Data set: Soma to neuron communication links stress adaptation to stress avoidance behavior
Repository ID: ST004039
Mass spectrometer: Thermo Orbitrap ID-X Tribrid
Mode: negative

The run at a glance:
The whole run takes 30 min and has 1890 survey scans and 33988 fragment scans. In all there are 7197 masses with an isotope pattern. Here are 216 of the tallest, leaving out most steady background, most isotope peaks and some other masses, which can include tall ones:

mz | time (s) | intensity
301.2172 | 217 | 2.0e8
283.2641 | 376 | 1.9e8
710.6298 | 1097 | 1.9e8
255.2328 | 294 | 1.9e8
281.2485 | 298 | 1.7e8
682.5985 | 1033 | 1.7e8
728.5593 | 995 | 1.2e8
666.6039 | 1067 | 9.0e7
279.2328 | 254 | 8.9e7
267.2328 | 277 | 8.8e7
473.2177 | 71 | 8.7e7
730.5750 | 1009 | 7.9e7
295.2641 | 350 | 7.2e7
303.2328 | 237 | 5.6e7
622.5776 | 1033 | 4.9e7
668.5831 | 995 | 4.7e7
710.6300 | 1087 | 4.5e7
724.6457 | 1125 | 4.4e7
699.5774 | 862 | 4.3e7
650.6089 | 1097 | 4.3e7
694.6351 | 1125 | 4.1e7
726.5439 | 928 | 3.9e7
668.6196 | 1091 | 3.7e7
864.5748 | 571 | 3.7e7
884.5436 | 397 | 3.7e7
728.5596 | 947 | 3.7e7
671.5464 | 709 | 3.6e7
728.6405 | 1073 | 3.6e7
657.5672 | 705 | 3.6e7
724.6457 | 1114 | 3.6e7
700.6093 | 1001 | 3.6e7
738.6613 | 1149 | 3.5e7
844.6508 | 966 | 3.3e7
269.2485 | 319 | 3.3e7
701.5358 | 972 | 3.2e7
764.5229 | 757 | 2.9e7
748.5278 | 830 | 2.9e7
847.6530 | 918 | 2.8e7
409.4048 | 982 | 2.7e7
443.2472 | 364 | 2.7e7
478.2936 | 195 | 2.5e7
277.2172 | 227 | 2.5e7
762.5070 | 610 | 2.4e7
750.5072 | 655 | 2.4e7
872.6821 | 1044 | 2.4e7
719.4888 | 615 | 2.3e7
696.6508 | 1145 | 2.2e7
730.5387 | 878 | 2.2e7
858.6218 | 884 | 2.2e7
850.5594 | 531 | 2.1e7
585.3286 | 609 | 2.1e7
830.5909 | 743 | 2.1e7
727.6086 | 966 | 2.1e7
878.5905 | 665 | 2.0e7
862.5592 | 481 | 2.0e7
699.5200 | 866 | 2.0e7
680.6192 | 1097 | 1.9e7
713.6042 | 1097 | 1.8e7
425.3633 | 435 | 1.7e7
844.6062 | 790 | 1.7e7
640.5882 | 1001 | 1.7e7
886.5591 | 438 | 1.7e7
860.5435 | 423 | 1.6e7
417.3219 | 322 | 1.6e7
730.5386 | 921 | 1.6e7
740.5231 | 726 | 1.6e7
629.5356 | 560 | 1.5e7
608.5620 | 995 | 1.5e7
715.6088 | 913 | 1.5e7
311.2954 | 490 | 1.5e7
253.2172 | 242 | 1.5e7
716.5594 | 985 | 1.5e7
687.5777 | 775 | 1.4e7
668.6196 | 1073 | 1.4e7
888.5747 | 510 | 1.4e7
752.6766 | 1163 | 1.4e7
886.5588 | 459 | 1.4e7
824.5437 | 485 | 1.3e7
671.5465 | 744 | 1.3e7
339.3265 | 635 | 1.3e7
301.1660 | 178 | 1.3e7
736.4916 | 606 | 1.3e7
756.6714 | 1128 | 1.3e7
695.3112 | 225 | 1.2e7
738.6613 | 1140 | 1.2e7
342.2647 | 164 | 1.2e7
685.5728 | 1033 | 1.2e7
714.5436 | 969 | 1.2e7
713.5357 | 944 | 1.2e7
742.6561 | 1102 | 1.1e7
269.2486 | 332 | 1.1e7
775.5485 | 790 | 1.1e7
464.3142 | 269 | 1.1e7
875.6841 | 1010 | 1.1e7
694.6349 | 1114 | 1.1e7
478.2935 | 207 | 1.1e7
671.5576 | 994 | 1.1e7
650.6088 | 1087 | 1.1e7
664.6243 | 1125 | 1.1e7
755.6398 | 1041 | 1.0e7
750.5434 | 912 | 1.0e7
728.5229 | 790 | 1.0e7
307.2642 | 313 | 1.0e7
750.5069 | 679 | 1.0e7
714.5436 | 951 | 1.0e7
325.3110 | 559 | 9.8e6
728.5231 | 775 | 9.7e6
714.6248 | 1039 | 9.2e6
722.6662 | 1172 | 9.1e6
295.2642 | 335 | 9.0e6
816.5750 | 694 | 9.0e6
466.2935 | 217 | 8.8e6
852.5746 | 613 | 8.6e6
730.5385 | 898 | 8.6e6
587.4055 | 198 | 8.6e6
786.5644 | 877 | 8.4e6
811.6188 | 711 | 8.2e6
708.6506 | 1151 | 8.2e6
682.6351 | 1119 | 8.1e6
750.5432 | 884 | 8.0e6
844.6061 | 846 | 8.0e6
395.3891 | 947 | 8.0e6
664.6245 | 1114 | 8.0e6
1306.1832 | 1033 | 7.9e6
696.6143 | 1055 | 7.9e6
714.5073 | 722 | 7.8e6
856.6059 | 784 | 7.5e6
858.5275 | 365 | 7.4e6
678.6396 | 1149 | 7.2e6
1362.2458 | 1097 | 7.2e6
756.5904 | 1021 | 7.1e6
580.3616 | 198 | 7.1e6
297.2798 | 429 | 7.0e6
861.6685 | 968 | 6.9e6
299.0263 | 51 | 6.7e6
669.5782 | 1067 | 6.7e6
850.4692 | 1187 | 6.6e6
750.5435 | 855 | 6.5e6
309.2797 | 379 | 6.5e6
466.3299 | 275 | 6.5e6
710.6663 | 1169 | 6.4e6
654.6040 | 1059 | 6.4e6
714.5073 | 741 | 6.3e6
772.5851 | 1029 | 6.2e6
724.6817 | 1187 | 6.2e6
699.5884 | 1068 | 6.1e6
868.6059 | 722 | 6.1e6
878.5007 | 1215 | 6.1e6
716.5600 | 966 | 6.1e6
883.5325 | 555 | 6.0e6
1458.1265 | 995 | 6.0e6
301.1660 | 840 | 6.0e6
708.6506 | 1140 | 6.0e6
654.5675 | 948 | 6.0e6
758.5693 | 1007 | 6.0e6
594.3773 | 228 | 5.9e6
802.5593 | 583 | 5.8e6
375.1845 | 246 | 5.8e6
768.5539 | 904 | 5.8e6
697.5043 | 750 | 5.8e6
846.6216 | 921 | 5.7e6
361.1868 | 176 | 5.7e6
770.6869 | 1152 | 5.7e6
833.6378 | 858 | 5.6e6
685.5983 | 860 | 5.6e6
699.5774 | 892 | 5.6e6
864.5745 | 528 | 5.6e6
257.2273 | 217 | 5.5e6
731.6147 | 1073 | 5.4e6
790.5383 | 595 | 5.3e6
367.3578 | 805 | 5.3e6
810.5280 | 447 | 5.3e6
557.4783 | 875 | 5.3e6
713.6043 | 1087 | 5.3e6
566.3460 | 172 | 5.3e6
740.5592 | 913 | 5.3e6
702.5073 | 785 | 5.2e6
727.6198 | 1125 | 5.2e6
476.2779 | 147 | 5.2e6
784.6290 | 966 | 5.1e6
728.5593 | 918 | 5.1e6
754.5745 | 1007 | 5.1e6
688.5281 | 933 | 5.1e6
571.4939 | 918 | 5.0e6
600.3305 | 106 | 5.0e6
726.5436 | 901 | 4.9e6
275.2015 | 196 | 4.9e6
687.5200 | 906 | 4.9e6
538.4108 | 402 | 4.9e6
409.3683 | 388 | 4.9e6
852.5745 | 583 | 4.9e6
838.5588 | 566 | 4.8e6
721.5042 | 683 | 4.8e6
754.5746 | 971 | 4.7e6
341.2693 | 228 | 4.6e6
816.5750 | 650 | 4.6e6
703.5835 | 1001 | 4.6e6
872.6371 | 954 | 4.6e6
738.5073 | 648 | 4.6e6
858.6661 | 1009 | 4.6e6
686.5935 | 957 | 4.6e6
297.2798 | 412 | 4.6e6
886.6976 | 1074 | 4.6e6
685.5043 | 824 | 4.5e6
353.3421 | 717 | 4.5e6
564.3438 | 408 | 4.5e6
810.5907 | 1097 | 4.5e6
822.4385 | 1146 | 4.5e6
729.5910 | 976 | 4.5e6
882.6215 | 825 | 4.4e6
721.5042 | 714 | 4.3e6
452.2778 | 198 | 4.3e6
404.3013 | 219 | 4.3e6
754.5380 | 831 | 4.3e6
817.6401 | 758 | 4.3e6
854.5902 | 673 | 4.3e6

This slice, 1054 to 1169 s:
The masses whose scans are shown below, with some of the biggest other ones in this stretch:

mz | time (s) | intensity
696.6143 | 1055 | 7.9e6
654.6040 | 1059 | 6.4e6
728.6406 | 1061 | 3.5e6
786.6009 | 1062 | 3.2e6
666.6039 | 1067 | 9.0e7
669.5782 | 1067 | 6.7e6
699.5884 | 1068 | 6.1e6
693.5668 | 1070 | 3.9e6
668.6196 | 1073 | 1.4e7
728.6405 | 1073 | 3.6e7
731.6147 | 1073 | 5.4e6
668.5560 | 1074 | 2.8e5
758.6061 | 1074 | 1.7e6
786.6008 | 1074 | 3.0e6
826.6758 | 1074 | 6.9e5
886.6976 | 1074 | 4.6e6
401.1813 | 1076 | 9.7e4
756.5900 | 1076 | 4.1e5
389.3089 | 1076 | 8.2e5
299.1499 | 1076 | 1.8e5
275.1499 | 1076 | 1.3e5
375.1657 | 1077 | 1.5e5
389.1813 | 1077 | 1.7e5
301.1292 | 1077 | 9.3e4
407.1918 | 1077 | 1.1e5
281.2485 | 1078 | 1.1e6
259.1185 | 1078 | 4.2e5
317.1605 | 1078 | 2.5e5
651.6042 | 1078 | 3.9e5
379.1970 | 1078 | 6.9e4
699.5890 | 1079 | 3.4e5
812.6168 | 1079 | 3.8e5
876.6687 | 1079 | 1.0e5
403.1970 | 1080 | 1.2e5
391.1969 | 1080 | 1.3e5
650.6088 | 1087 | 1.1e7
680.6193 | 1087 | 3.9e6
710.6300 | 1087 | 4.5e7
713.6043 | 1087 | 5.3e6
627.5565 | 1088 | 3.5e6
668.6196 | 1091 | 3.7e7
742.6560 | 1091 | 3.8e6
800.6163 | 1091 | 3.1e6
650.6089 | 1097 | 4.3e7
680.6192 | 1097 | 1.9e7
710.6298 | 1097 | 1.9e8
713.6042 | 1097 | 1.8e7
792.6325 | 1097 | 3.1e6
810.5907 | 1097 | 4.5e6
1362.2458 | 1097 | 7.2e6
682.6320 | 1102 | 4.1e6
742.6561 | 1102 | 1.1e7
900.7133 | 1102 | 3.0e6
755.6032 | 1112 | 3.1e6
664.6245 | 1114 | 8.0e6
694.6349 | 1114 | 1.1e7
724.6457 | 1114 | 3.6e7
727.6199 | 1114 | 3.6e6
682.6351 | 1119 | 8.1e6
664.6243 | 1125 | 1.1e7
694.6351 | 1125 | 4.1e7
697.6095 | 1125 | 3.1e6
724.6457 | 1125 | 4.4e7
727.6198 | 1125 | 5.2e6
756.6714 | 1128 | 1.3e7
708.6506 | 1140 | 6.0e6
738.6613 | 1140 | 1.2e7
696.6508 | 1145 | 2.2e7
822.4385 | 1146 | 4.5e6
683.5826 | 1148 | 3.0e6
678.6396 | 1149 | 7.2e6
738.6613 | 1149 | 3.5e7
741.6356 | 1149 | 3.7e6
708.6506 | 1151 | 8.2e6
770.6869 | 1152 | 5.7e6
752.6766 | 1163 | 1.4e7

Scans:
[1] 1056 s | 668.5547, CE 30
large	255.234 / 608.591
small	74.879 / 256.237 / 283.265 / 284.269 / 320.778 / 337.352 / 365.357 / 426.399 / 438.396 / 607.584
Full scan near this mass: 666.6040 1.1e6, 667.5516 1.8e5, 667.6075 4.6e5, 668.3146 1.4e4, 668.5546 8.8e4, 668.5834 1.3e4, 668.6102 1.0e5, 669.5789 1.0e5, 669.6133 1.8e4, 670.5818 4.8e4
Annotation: Best ion formula, uncertain: C40H75O7-. What was isolated is the M+1 isotope of that ion. The spectrum may be mixed.

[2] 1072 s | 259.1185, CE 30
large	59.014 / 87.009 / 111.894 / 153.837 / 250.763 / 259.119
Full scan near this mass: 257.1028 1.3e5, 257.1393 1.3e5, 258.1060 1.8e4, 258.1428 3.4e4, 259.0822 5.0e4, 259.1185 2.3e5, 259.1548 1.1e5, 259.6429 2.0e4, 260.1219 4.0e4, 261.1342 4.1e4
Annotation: Composition C12H19O6-; not identified further. Estimated probability 0.91.
Structure candidates for C12H20O6 [M-H]-, most likely first: 0.18 8-[(2S,4S)-2,4-dihydroxy-3-oxooxolan-2-yl]octanoic acid, O=C(O)CCCCCCCC1(O)OCC(O)C1=O; 0.04 2-heptan-3-yl-1,3-dioxolane-4,5-dicarboxylic acid, CCCCC(CC)C1OC(C(=O)O)C(C(=O)O)O1; 0.78 something else
Annotated peaks: 59.014: C2H3O2-; 87.009: C3H3O3- loss of C9H16O3; 259.119: C12H19O6- precursor

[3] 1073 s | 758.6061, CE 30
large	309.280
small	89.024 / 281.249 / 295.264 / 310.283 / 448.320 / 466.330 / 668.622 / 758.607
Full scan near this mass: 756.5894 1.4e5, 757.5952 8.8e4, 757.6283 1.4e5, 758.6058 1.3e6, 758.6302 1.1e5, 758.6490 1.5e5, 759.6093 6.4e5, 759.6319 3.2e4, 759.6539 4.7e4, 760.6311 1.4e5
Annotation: Composition C43H85NO7P-; not identified further. Estimated probability 0.94. Class: Glycerophospholipids.
Annotated peaks: 89.024: C3H5O3-; 281.249: C18H33O2-; 295.264: C19H35O2-; 309.280: C20H37O2-; 448.320: C23H47NO5P-; 466.330: C23H49NO6P-; 758.607: C43H85NO7P- precursor

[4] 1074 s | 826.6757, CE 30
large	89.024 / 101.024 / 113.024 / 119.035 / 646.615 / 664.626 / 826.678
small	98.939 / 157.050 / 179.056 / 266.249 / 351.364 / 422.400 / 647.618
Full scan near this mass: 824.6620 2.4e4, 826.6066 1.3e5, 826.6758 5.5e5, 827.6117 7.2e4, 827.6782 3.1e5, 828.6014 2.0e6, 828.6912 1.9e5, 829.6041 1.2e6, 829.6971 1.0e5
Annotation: Ion C48H92NO9-, likely [M-H]- of C48H93NO9; structure open. Estimated probability 0.98.
Annotated peaks: 89.024: C3H5O3-; 101.024: C4H5O3-; 113.024: C5H5O3-; 119.035: C4H7O4-; 157.050: C7H9O4-; 179.056: C6H11O6-; 266.249: C17H32NO-; 351.364: C24H47O-; 422.400: C27H52NO2-; 646.615: C42H80NO3- loss of C6H12O6; 664.626: C42H82NO4- loss of C6H10O5; 826.678: C48H92NO9- precursor

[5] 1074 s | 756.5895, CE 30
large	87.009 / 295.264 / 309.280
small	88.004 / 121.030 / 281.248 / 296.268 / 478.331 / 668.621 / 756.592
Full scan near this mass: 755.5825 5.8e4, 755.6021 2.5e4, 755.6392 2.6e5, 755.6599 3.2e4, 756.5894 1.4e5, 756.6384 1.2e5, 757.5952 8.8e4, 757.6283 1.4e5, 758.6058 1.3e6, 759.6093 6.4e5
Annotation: Ion C43H83NO7P-, likely [M-H]- of C43H84NO7P; structure open. Estimated probability 0.93. Class: Glycerophospholipids.
Annotated peaks: 87.009: C3H3O3-; 88.004: C2H2NO3-; 121.030: C7H5O2-; 281.248: C18H33O2-; 295.264: C19H35O2-; 309.280: C20H37O2-; 478.331: C24H49NO6P-; 756.592: C43H83NO7P- precursor

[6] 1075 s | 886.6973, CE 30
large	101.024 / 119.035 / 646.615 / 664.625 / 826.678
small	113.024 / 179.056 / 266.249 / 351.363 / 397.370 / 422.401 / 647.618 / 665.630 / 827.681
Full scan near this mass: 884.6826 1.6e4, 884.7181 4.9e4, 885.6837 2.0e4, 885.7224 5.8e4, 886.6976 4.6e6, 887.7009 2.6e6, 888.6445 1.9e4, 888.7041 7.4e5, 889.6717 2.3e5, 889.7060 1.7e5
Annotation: Ion C50H96NO11-, likely [M+CH3COO]- of C48H93NO9; structure open. Estimated probability 0.98. Class: Sphingolipids.
Annotated peaks: 101.024: C4H5O3-; 113.024: C5H5O3-; 119.035: C4H7O4-; 179.056: C6H11O6-; 266.249: C17H32NO-; 351.363: C24H47O-; 397.370: C25H49O3-; 422.401: C27H52NO2-; 646.615: C42H80NO3-; 664.625: C42H82NO4-; 826.678: C48H92NO9- loss of C2H4O2

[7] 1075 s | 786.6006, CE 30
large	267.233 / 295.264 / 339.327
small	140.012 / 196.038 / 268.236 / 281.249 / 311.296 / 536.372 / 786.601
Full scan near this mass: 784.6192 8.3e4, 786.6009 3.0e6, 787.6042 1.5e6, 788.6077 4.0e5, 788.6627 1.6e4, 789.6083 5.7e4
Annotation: Fragments are those of a phosphatidylethanolamine. Mass fits PE 17:1_22:0, C44H86NO8P, as [M-H]-.
Annotated peaks: 140.012: C2H7NO4P-; 267.233: C17H31O2-; 295.264: C19H35O2-; 311.296: C20H39O2-; 339.327: C22H43O2-; 786.601: C44H85NO8P- precursor

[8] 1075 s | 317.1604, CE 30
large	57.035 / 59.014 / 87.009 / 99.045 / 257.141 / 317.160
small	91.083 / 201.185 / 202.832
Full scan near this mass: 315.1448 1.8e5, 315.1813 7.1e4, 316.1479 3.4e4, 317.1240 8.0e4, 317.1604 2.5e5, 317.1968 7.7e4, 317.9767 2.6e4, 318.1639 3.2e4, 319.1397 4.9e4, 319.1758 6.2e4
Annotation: Composition C15H25O7-; not identified further. Estimated probability 0.92.
Annotated peaks: 57.035: C3H5O-; 59.014: C2H3O2-; 87.009: C3H3O3-; 99.045: C5H7O2-; 201.185: C12H25O2- loss of C3O5; 317.160: C15H25O7- precursor

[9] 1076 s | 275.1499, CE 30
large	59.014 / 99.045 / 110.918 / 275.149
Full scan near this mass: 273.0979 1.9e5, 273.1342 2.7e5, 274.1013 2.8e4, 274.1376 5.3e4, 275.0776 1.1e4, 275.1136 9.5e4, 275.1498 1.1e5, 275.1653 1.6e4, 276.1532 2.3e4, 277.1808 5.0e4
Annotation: Composition C13H23O6-; not identified further. Estimated probability 0.91.
Annotated peaks: 59.014: C2H3O2-; 99.045: C5H7O2- loss of C8H16O4; 275.149: C13H23O6- precursor

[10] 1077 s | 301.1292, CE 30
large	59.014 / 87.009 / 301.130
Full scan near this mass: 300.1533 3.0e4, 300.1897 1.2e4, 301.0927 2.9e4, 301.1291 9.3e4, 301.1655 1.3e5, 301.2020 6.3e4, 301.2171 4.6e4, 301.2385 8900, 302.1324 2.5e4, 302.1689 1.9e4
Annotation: Composition C14H21O7-; not identified further. Estimated probability 0.90.
Annotated peaks: 59.014: C2H3O2-; 87.009: C3H3O3-; 301.130: C14H21O7- precursor

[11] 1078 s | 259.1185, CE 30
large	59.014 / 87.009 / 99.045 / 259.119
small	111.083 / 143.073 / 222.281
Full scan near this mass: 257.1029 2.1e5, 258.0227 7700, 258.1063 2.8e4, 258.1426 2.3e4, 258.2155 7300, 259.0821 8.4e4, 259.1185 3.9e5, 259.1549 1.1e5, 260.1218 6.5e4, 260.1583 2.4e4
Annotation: Composition C12H19O6-; not identified further. Estimated probability 1.00.
Annotated peaks: 59.014: C2H3O2-; 87.009: C3H3O3- loss of C9H16O3; 99.045: C5H7O2- loss of C7H12O4; 259.119: C12H19O6- precursor

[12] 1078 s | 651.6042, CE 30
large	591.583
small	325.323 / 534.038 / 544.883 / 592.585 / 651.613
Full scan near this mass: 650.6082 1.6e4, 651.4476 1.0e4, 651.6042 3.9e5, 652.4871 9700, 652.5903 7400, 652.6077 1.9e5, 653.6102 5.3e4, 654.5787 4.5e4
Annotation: Ion C40H79N2O4-, likely [M+CH3COO]- of C38H76N2O2; structure open. Estimated probability 0.97.
Structure candidates for C38H76N2O2 [M+CH3COO]-, most likely first: 0.31 CCCCCCCCCCCCCCCCCC(=O)NCCNC(=O)CCCCCCCCCCCCCCCCC; 0.69 something else
Annotated peaks: 325.323: C20H41N2O-; 591.583: C38H75N2O2- loss of C2H4O2

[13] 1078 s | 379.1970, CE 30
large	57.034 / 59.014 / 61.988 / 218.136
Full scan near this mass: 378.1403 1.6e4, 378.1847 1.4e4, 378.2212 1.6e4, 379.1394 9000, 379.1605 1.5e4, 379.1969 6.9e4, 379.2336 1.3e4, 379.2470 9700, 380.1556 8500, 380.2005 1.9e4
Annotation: Composition C17H31O9-; not identified further. This ion alone may not settle the call. Estimated probability 0.93.
Annotated peaks: 57.034: C3H5O-; 59.014: C2H3O2-

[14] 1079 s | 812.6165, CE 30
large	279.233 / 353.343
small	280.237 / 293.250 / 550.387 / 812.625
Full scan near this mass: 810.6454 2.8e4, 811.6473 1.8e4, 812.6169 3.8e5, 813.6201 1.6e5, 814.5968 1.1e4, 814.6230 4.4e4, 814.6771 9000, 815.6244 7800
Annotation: Level 3: PE 18:2_23:0 | C46H88NO8P | [M-H]-.
Annotated peaks: 279.233: C18H31O2-; 353.343: C23H45O2-; 812.625: C46H87NO8P- precursor

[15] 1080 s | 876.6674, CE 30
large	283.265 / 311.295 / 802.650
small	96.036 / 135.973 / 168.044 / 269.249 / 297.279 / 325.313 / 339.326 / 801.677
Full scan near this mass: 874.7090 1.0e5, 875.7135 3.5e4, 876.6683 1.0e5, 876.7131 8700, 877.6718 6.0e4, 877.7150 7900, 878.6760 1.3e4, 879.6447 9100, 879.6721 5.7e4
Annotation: Best ion formula, uncertain: C48H95NO10P-. Estimated probability 0.84.
Annotated peaks: 168.044: C4H11NO4P-; 269.249: C17H33O2-; 283.265: C18H35O2-; 297.279: C19H37O2-; 311.295: C20H39O2-; 339.326: C22H43O2-

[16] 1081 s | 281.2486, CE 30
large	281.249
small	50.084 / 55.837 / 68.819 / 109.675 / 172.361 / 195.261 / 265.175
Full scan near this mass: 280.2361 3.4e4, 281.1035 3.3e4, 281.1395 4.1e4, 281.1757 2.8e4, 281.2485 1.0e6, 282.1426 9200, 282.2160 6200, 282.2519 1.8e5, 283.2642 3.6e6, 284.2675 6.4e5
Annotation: Best ion formula, uncertain: C18H33O2-. A better scan would help confirm this.

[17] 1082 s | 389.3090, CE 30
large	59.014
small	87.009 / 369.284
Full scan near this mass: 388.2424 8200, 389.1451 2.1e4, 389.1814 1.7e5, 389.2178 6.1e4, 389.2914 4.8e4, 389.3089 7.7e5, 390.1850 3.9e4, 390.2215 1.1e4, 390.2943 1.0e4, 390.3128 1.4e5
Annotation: Best ion formula, uncertain: C22H45O3S-. A better scan would help confirm this. Estimated probability 0.71.
Annotated peaks: 59.014: C2H3O2-; 87.009: C3H3O3-

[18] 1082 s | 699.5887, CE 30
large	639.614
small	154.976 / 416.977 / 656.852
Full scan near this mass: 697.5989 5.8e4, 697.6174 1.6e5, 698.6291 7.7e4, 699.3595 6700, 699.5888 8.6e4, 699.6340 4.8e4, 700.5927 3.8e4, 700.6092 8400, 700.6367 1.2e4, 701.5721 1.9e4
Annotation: Likely inorganic or metal-containing ion. Estimated probability 0.65.

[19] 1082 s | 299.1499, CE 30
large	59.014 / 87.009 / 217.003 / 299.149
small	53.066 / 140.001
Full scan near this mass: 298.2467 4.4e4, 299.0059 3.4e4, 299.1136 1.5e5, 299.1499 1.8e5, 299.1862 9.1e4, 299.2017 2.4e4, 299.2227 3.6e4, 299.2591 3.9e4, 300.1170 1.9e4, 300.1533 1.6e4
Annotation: Best ion formula, uncertain: C15H23O6-. This ion alone may not settle the call. The spectrum may be mixed.

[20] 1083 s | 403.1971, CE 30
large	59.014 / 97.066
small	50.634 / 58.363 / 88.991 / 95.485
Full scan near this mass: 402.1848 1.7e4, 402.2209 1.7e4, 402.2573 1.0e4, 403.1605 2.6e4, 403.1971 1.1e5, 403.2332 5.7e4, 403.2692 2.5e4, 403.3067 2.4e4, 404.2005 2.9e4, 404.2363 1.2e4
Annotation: Best ion formula, uncertain: C19H31O9-. Estimated probability 0.53. The spectrum may be mixed.
Annotated peaks: 59.014: C2H3O2-; 97.066: C6H9O-

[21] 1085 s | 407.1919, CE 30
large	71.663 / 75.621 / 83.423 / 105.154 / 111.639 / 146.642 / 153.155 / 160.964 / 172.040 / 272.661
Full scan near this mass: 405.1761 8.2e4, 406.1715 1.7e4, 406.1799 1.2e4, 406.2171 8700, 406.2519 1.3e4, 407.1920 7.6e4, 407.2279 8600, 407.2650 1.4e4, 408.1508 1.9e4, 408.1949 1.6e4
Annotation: Best ion formula, uncertain: C18H31O10-. A better scan would help confirm this. Some main peaks are unassigned, so the spectrum may be mixed.

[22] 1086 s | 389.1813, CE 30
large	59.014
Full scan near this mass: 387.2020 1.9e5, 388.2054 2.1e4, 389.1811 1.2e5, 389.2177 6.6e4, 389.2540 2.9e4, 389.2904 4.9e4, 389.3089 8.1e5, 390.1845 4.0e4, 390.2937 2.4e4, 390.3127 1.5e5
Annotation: Composition C18H29O9-; not identified further. A better scan would help confirm this. Estimated probability 0.97. The spectrum may be mixed.
Annotated peaks: 59.014: C2H3O2-

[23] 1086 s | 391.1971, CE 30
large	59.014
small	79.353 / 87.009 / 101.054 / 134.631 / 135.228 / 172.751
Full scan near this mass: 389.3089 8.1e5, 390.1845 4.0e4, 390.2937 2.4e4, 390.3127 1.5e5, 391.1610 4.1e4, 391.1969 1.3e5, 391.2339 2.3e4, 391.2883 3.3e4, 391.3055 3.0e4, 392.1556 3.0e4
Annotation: Composition C18H31O9-; not identified further. A better scan would help confirm this. Estimated probability 0.94. The spectrum may be mixed.
Annotated peaks: 59.014: C2H3O2-; 87.009: C3H3O3-

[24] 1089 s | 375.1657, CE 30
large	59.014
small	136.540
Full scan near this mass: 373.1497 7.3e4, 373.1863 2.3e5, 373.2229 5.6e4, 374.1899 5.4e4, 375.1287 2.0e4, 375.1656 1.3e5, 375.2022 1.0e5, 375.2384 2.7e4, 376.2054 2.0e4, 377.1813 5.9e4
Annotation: Composition C17H27O9-; not identified further. A better scan would help confirm this. Estimated probability 0.95. The spectrum may be mixed.
Annotated peaks: 59.014: C2H3O2-

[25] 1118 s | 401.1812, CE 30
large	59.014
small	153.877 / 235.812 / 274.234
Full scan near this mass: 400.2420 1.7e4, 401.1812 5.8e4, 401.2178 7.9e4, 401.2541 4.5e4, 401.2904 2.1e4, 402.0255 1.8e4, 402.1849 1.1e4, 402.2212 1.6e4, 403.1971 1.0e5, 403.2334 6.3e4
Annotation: Best ion formula, uncertain: C19H29O9-. Estimated probability 0.86. The spectrum may be mixed.
Annotated peaks: 59.014: C2H3O2-

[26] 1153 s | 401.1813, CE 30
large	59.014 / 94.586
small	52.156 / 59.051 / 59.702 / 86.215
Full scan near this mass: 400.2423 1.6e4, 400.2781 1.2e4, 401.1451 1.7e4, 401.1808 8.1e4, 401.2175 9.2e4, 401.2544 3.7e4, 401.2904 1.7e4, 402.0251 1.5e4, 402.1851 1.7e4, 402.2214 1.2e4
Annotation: Composition C19H29O9-; not identified further. Estimated probability 0.96. The spectrum may be mixed.
Annotated peaks: 59.014: C2H3O2-; 59.051: C3H7O-

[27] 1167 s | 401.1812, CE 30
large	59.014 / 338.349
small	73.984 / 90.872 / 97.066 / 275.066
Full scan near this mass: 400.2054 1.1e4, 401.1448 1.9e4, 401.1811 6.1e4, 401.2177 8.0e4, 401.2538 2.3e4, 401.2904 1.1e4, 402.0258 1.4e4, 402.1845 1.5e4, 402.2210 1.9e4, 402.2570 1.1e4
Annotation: Best ion formula, uncertain: C19H29O9-. Estimated probability 0.59. The spectrum may be mixed.
Annotated peaks: 59.014: C2H3O2-; 97.066: C6H9O-

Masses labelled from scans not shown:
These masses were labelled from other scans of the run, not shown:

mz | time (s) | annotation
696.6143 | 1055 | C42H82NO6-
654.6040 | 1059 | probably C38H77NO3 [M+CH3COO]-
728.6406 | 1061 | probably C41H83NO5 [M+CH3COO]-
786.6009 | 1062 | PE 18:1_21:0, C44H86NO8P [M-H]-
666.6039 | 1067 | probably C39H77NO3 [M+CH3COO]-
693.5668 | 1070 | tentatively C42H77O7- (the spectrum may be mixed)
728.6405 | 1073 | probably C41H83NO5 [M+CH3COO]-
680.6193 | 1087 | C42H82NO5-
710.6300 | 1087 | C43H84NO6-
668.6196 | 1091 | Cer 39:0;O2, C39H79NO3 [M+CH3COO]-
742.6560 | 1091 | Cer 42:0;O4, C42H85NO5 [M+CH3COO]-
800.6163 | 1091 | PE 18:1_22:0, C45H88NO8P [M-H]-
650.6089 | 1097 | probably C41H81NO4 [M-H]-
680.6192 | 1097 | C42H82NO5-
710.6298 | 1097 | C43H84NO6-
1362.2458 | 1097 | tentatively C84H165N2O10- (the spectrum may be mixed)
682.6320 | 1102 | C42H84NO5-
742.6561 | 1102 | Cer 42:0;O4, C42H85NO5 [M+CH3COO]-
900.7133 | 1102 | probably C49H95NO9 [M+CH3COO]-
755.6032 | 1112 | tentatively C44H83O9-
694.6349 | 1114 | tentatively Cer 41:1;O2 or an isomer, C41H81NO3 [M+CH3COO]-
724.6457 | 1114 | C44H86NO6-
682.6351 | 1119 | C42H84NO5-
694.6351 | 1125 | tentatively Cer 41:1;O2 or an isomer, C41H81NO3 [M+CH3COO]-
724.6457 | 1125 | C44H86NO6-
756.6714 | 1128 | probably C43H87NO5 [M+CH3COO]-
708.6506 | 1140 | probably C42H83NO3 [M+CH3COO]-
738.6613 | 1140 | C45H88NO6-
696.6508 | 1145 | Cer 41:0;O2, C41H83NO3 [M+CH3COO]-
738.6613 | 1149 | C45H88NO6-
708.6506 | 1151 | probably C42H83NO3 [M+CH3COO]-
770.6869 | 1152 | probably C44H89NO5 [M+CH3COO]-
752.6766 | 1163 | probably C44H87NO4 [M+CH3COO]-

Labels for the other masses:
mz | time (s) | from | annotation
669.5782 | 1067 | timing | probably [M+NO3]- of the molecule that gives 666.6039 (C39H77NO3)
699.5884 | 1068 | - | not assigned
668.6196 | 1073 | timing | probably [M-H]- of the molecule that gives 728.6405 (C41H83NO5)
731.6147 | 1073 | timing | probably [M+NO3]- of the molecule that gives 728.6405 (C41H83NO5)
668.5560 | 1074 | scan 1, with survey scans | probably an isotope peak of 667.5515
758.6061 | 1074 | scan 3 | C43H85NO7P-
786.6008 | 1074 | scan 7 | PE 17:1_22:0, C44H86NO8P [M-H]-
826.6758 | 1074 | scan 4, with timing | probably [M-H]- of the molecule that gives 886.6976 (C48H93NO9)
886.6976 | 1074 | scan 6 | probably C48H93NO9 [M+CH3COO]-
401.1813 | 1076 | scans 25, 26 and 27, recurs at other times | tentatively C19H29O9- (the spectrum may be mixed) (perhaps background, or a peak's tail)
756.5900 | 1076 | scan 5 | probably C43H84NO7P [M-H]-
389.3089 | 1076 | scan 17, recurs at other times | tentatively C22H45O3S- (perhaps background, or a peak's tail)
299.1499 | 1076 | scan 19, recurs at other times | tentatively C15H23O6- (the spectrum may be mixed) (perhaps background, or a peak's tail)
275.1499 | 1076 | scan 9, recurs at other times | C13H23O6- (perhaps background, or a peak's tail)
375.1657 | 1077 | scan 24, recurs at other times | probably C17H27O9- (the spectrum may be mixed) (perhaps background, or a peak's tail)
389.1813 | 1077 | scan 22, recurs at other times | probably C18H29O9- (the spectrum may be mixed) (perhaps background, or a peak's tail)
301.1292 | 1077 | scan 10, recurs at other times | C14H21O7- (perhaps background, or a peak's tail)
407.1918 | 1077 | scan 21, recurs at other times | tentatively C18H31O10- (the spectrum may be mixed) (perhaps background, or a peak's tail)
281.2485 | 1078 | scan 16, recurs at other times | tentatively C18H33O2- (perhaps background, or a peak's tail)
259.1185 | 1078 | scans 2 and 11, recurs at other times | C12H19O6- (perhaps background, or a peak's tail)
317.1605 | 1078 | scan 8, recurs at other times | C15H25O7- (perhaps background, or a peak's tail)
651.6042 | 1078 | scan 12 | probably C38H76N2O2 [M+CH3COO]-
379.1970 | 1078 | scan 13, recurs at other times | probably C17H31O9- (perhaps background, or a peak's tail)
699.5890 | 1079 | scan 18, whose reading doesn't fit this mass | not assigned
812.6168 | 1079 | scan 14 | PE 18:2_23:0, C46H88NO8P [M-H]-
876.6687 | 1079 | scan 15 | tentatively C48H95NO10P-
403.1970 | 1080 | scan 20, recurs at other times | tentatively C19H31O9- (the spectrum may be mixed) (perhaps background, or a peak's tail)
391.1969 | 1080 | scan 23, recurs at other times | probably C18H31O9- (the spectrum may be mixed) (perhaps background, or a peak's tail)
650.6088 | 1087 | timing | probably [M-H]- of the molecule that gives 710.6300 (C41H81NO4)
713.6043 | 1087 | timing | probably [M+NO3]- of the molecule that gives 710.6300 (C41H81NO4)
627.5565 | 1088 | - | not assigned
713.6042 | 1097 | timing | probably [M+NO3]- of the molecule that gives 650.6089 (C41H81NO4)
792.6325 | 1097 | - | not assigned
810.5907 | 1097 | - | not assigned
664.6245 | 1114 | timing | probably [M-H]- of the molecule that gives 724.6457 (C42H83NO4)
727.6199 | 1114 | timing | probably [M+NO3]- of the molecule that gives 724.6457 (C42H83NO4)
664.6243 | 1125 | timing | probably [M-H]- of the molecule that gives 724.6457 (C42H83NO4)
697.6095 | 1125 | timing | probably [M+NO3]- of the molecule that gives 694.6351 (tentatively Cer 41:1;O2 or an isomer)
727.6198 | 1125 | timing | probably [M+NO3]- of the molecule that gives 724.6457 (C42H83NO4)
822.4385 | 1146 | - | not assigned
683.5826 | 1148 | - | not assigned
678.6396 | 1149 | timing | probably [M-H]- of the molecule that gives 738.6613 (C43H85NO4)
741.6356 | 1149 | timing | probably [M+NO3]- of the molecule that gives 738.6613 (C43H85NO4)

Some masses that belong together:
- At 1067 s, 2 masses probably come from one molecule, C39H77NO3: 666.6039 [M+CH3COO]- and 669.5782 [M+NO3]-.
- At 1073 s, 3 masses probably come from one molecule, C41H83NO5: 728.6405 [M+CH3COO]-, 668.6196 [M-H]- and 731.6147 [M+NO3]-.
- At 1074 s, 2 masses probably come from one molecule, C48H93NO9: 886.6976 [M+CH3COO]- and 826.6758 [M-H]-.
- At 1087 s, 3 masses probably come from one molecule, C41H81NO4: 710.6300 [M+CH3COO]-, 650.6088 [M-H]- and 713.6043 [M+NO3]-.
- At 1097 s, 2 masses probably come from one molecule, C41H81NO4: 650.6089 [M-H]- and 713.6042 [M+NO3]-.
- At 1114 s, 3 masses probably come from one molecule, C42H83NO4: 724.6457 [M+CH3COO]-, 664.6245 [M-H]- and 727.6199 [M+NO3]-.
- At 1125 s, 2 masses probably come from one molecule, tentatively Cer 41:1;O2 or an isomer (C41H81NO3): 694.6351 [M+CH3COO]- and 697.6095 [M+NO3]-.
- At 1125 s, 3 masses probably come from one molecule, C42H83NO4: 724.6457 [M+CH3COO]-, 664.6243 [M-H]- and 727.6198 [M+NO3]-.
- At 1149 s, 3 masses probably come from one molecule, C43H85NO4: 738.6613 [M+CH3COO]-, 678.6396 [M-H]- and 741.6356 [M+NO3]-.